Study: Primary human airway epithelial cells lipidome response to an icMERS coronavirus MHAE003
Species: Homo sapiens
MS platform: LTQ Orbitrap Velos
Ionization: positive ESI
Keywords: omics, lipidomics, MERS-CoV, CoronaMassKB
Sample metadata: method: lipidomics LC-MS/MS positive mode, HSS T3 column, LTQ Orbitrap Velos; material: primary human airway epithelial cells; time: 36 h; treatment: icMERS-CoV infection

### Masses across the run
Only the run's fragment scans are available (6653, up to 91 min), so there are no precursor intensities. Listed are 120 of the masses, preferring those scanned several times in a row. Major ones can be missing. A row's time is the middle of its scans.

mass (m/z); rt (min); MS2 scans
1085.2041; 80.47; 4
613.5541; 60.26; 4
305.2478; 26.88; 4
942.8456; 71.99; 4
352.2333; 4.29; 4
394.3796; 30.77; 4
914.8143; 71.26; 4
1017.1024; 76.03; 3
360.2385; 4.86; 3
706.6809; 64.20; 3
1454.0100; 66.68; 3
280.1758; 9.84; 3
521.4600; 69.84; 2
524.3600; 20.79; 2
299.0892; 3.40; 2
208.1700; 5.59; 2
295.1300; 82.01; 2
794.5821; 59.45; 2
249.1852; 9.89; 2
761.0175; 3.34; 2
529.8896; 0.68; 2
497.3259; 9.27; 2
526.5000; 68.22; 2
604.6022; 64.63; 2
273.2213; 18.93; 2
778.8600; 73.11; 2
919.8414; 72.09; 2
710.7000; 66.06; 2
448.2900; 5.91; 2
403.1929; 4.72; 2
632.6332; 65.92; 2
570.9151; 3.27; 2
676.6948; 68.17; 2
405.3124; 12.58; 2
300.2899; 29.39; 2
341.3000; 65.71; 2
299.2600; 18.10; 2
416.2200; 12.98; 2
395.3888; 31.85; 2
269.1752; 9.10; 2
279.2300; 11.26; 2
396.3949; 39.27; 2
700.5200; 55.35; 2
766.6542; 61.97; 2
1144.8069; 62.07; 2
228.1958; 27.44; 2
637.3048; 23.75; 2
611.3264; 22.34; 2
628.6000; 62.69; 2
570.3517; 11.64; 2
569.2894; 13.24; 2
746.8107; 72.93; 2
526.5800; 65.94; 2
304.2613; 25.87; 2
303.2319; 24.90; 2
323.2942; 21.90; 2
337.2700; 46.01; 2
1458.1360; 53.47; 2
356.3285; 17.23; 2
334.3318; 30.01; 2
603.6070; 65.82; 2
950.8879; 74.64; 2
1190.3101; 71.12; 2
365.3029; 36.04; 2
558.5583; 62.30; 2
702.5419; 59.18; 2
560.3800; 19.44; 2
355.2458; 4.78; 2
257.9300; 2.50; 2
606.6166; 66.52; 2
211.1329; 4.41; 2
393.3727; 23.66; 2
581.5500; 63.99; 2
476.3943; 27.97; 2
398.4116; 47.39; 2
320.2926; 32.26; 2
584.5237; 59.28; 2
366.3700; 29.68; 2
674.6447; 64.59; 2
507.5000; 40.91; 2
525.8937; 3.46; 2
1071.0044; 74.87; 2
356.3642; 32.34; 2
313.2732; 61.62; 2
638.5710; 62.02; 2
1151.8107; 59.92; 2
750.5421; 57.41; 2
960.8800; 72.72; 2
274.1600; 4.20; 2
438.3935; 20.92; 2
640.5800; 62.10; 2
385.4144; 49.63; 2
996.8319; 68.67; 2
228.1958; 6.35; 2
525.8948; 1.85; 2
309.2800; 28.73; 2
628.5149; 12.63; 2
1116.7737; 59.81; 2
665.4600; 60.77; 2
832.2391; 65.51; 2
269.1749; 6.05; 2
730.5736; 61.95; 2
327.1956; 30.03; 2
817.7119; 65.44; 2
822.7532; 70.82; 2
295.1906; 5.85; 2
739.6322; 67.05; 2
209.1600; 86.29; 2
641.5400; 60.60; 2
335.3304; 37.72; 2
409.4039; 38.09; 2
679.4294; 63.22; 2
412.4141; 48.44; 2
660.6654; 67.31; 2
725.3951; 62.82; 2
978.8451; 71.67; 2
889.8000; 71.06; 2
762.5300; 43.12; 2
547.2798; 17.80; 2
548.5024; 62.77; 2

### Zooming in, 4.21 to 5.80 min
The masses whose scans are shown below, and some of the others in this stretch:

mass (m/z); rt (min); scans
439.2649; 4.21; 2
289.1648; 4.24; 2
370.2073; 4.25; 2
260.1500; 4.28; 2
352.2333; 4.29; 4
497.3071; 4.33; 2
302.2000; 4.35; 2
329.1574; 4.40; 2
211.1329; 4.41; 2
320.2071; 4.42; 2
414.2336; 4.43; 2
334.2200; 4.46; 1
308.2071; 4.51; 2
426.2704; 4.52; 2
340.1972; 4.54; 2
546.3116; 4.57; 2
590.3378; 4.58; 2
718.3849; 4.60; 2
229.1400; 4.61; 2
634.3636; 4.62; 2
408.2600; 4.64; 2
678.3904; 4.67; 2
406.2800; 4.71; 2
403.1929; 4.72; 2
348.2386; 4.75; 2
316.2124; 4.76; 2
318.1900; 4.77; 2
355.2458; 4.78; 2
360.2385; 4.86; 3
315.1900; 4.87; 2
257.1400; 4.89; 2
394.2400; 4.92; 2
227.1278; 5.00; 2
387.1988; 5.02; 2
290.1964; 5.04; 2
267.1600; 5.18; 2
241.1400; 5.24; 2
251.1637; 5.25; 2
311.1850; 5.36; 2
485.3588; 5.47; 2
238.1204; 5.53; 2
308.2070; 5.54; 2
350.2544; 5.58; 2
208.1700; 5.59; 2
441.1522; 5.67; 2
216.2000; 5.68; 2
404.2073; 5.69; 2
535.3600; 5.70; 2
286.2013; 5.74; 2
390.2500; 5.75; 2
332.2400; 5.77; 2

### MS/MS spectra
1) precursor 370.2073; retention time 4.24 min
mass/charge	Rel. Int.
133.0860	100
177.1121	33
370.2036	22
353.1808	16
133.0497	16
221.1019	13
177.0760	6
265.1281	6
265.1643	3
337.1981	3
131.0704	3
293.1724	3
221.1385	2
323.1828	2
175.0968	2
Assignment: Mass differences fit NH3 to 353.1808. Tentative formulas, best first: C15H32NO9+, score 0.66. If right, neutral C15H28O9, [M+NH4]+. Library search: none.

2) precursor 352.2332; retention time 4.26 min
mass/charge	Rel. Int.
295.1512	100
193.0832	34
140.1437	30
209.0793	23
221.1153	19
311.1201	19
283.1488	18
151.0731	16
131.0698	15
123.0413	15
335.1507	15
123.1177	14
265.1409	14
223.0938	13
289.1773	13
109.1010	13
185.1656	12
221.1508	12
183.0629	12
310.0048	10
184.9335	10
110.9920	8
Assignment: Ion formula C16H34NO7+; adduct and structure open. A better scan would help confirm this. Some main peaks are unassigned, so the spectrum may be mixed.

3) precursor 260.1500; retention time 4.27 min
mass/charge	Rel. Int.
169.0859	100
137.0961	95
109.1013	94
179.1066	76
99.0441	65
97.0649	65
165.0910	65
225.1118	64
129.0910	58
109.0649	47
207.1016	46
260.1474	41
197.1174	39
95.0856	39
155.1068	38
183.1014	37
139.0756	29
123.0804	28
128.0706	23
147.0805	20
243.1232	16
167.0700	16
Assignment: Ion formula C12H22NO5+; adduct and structure open.

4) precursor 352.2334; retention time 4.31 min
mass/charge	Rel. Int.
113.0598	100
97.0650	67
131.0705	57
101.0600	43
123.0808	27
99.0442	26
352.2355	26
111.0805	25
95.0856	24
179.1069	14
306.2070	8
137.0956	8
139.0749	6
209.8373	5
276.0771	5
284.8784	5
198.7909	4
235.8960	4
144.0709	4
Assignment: Likely formula C16H30O7 ([M+NH4]+, ion C16H34NO7+).

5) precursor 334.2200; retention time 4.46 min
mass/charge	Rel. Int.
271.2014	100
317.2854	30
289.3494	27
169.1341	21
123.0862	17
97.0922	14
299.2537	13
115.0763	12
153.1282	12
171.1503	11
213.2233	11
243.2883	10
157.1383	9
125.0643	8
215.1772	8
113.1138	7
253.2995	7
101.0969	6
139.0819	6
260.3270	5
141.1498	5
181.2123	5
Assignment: Fragments with one fitting formula: 171.1503 C9H19N2O+, 153.1282 C10H17O+, 115.0763 C6H11O2+, 101.0969 C6H13O+. No confident formula. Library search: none.

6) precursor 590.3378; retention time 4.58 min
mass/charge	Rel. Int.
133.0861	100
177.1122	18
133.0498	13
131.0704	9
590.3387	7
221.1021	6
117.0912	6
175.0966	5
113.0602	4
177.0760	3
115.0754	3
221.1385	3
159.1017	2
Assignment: Likely formula C25H48O14 ([M+NH4]+, ion C25H52NO14+).
Possible structures (probability): C=COCCOCCOCCOCCOCCOCCOCCOCCOCCOCCOCCOC(=O)O as [M+NH4]+ (in silico) (7%) | NCCOCCOCCOCCOCCOCCOCCOCCOCCOCCOCCOCCOC(=O)O as [M+H]+ (6%) | C=COC(=O)OCCOCCOCCOCCOCCOCCOCCOCCOCCOCCOCCO as [M+NH4]+ (in silico) (4%) | none of these (83%)

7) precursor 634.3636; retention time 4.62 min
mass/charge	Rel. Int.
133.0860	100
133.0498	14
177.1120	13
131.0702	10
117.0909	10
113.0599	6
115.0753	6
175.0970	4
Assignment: Likely formula C27H52O15 ([M+NH4]+, ion C27H56NO15+).
Possible structures for C27H52O15 [M+NH4]+ (probability): C=COCCOCCOCCOCCOCCOCCOCCOCCOCCOCCOCCOCCOC(=O)O (in silico) (9%) | CC(=O)OCCOCCOCCOCCOCCOCCOCCOCCOCCOCCOCCOCCC(=O)O (3%) | C=COC(=O)OCCOCCOCCOCCOCCOCCOCCOCCOCCOCCOCCOCCO (in silico) (3%) | none of these (85%)

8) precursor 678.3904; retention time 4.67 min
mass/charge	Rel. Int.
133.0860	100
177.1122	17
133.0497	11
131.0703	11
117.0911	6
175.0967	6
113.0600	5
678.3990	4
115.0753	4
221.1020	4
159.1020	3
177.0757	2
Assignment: Likely formula C29H56O16 ([M+NH4]+, ion C29H60NO16+).
Possible structures for C29H56O16 [M+NH4]+ (probability): C=COCCOCCOCCOCCOCCOCCOCCOCCOCCOCCOCCOCCOCCOC(=O)O (in silico) (7%) | CC(C)(C)OC(=O)COCCOCCOCCOCCOCCOCCOCCOCCOCCOCCOCCOC(=O)O (in silico) (5%) | none of these (88%)

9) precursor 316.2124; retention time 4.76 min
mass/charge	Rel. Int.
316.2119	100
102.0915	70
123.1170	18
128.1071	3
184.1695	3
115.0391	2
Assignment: Likely formula C16H29NO5 ([M+H]+, ion C16H30NO5+). Class: Fatty Acyls.
Possible structures for C16H29NO5 [M+H]+ (probability): COC(=O)CCC(=O)OCCN1C(C)(C)CC(O)CC1(C)C (11%) | CC1(C)CC(OC(=O)CCCC(=O)O)CC(C)(C)N1CCO (in silico) (3%) | COC(=O)CCC(=O)OC1CC(C)(C)N(CCO)C(C)(C)C1 (in silico) (3%) | none of these (83%)

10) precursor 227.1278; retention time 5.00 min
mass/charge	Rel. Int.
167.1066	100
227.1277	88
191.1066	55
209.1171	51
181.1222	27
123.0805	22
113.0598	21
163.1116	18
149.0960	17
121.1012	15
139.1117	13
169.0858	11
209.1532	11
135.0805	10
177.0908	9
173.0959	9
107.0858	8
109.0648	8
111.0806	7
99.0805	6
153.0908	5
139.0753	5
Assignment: Likely formula C12H18O4 ([M+H]+, ion C12H19O4+).

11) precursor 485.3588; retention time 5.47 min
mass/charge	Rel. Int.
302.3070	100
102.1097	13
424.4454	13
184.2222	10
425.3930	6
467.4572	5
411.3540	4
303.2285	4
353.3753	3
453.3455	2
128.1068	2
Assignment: Tentatively CC1(C)CC(OC(=O)CCC(=O)OC2CC(C)(C)N(CCO)C(C)(C)C2)CC(C)(C)N1CCO (C26H48N2O6, [M+H]+). A better scan would help confirm this.
Possible structures for C26H48N2O6 [M+H]+ (probability): CC1(C)CC(OC(=O)CCC(=O)OC2CC(C)(C)N(CCO)C(C)(C)C2)CC(C)(C)N1CCO (67%) | CCON1C(C)(C)CC(OC(=O)CCC(=O)OC2CC(C)(C)N(OCC)C(C)(C)C2)CC1(C)C (4%) | none of these (29%)

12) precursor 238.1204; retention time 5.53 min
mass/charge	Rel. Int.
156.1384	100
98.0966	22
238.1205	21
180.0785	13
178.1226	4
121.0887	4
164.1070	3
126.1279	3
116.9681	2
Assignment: Fragments with one fitting formula: 98.0966 C6H12N+. Tentative formulas, best first: C9H21NO4P+, score 0.16. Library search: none.

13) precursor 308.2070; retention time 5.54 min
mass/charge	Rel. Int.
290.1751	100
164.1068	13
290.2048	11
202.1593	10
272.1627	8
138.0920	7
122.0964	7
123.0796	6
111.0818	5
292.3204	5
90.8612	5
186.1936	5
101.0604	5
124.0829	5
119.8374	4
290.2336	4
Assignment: Fragments with one fitting formula: 138.0920 C8H12NO+. No confident formula. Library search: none.

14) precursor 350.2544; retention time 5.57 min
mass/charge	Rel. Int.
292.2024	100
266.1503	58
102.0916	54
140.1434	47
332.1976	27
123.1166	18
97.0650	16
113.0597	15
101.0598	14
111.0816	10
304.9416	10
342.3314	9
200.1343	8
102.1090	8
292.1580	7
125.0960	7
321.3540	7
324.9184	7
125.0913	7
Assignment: Fragments with one fitting formula: 140.1434 C9H18N+, 123.1166 C9H15+, 111.0816 C7H11O+. No confident formula. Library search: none.

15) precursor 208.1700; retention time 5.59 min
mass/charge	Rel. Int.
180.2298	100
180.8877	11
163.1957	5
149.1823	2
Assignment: Tentative composition C13H22NO+. A better scan would help confirm this. Some main peaks are unassigned, so the spectrum may be mixed.

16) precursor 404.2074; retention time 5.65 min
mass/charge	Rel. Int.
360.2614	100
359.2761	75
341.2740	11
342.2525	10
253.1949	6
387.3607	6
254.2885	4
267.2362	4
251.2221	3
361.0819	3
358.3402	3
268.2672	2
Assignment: Tentative composition C22H30NO6+. A better scan would help confirm this. Some main peaks are unassigned, so the spectrum may be mixed.

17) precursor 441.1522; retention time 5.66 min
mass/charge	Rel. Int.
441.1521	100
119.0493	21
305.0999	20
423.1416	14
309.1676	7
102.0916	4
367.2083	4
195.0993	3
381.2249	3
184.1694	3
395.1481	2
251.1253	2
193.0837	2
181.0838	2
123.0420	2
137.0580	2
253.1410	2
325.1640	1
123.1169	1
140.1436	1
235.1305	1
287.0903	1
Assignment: Likely formula C22H26O8 ([M+Na]+, ion C22H26NaO8+). Class: Benzene and substituted derivatives.
Possible structures for C22H26O8 [M+Na]+ (probability): Cc1ccc(C(=O)OCC(O)C(O)C(O)C(O)COC(=O)c2ccc(C)cc2)cc1 (in silico) (13%) | O=C(Cc1ccccc1)OCC(O)C(O)C(O)C(O)COC(=O)Cc1ccccc1 (3%) | none of these (84%)

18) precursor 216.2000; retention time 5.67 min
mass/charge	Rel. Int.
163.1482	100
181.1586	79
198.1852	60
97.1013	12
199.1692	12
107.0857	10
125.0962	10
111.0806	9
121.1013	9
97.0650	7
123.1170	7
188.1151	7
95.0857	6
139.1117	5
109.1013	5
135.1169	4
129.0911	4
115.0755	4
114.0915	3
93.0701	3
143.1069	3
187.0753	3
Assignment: No confident formula. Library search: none.

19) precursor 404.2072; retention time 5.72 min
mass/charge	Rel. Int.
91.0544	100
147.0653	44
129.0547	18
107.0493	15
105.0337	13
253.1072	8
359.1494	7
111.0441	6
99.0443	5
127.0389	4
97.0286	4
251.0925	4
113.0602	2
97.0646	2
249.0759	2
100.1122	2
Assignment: Ion formula C22H30NO6+; adduct and structure open.

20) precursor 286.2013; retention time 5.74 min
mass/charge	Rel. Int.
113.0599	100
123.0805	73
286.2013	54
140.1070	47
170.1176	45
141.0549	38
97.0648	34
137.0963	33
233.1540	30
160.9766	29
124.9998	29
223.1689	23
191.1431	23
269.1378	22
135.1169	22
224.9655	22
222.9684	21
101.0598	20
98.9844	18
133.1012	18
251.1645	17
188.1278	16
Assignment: Mass differences fit H2O + NH3 to 251.1645. Tentative composition C15H28NO4+. A better scan would help confirm this.

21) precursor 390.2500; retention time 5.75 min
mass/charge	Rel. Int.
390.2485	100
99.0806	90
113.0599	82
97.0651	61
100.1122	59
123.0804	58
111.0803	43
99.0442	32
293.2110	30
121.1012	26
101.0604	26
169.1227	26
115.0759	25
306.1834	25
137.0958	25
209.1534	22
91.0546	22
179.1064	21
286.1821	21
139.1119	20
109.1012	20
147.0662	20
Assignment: Fragments with one fitting formula: 121.1012 C9H13+, 109.1012 C8H13+, 101.0604 C5H9O2+, 100.1122 C6H14N+, 91.0546 C7H7+. Possible markers: 91.0546 (benzyl or tropylium). Tentative formulas, best first: C19H36NO7+, score 0.38. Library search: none.

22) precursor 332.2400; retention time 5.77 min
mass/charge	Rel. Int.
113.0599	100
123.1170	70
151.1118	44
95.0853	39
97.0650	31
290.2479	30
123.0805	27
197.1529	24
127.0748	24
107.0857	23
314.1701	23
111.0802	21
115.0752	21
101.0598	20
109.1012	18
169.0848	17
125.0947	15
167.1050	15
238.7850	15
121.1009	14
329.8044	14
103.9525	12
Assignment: Fragments with one fitting formula: 123.1170 C9H15+, 121.1009 C9H13+, 109.1012 C8H13+, 107.0857 C8H11+, 95.0853 C7H11+. No confident formula. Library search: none.

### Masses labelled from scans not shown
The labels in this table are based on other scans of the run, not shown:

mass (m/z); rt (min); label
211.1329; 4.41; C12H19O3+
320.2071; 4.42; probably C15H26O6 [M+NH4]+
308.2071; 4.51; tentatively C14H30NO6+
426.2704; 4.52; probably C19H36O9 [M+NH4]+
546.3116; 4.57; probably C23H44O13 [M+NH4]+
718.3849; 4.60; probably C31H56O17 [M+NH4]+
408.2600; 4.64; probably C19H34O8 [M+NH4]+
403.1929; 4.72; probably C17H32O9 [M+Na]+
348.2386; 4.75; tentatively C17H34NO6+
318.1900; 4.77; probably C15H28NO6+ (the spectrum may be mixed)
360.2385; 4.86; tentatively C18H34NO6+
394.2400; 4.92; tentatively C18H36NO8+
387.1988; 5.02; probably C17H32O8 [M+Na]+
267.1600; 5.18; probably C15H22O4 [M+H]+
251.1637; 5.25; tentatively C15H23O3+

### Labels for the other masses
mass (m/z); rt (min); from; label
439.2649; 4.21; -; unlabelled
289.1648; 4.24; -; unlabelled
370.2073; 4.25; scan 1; unlabelled
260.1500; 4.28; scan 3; C12H22NO5+
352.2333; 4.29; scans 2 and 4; probably C16H30O7 [M+NH4]+
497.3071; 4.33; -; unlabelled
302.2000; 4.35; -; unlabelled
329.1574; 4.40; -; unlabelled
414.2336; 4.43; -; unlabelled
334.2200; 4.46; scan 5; unlabelled
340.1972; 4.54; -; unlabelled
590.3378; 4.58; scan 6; probably C25H48O14 [M+NH4]+
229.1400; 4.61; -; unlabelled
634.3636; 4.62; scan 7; probably C27H52O15 [M+NH4]+
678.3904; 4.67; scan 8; probably C29H56O16 [M+NH4]+
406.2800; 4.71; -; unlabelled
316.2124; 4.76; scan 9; probably C16H29NO5 [M+H]+
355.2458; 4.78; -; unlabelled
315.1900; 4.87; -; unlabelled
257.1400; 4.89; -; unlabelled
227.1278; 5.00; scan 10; probably C12H18O4 [M+H]+
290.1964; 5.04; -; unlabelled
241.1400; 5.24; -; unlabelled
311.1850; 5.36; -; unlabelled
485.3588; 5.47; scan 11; tentatively CC1(C)CC(OC(=O)CCC(=O)OC2CC(C)(C)N(CCO)C(C)(C)C2)CC(C)(C)N1CCO, C26H48N2O6 [M+H]+, usually a lab contaminant
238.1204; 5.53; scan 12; unlabelled
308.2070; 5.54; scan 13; unlabelled
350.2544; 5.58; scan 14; unlabelled
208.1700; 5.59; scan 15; tentatively C13H22NO+ (the spectrum may be mixed)
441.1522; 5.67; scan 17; probably C22H26O8 [M+Na]+
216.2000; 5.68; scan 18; unlabelled
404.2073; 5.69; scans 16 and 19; tentatively C22H30NO6+ (the spectrum may be mixed)
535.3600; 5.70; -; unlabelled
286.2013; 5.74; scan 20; tentatively C15H28NO4+
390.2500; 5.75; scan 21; unlabelled
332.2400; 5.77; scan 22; unlabelled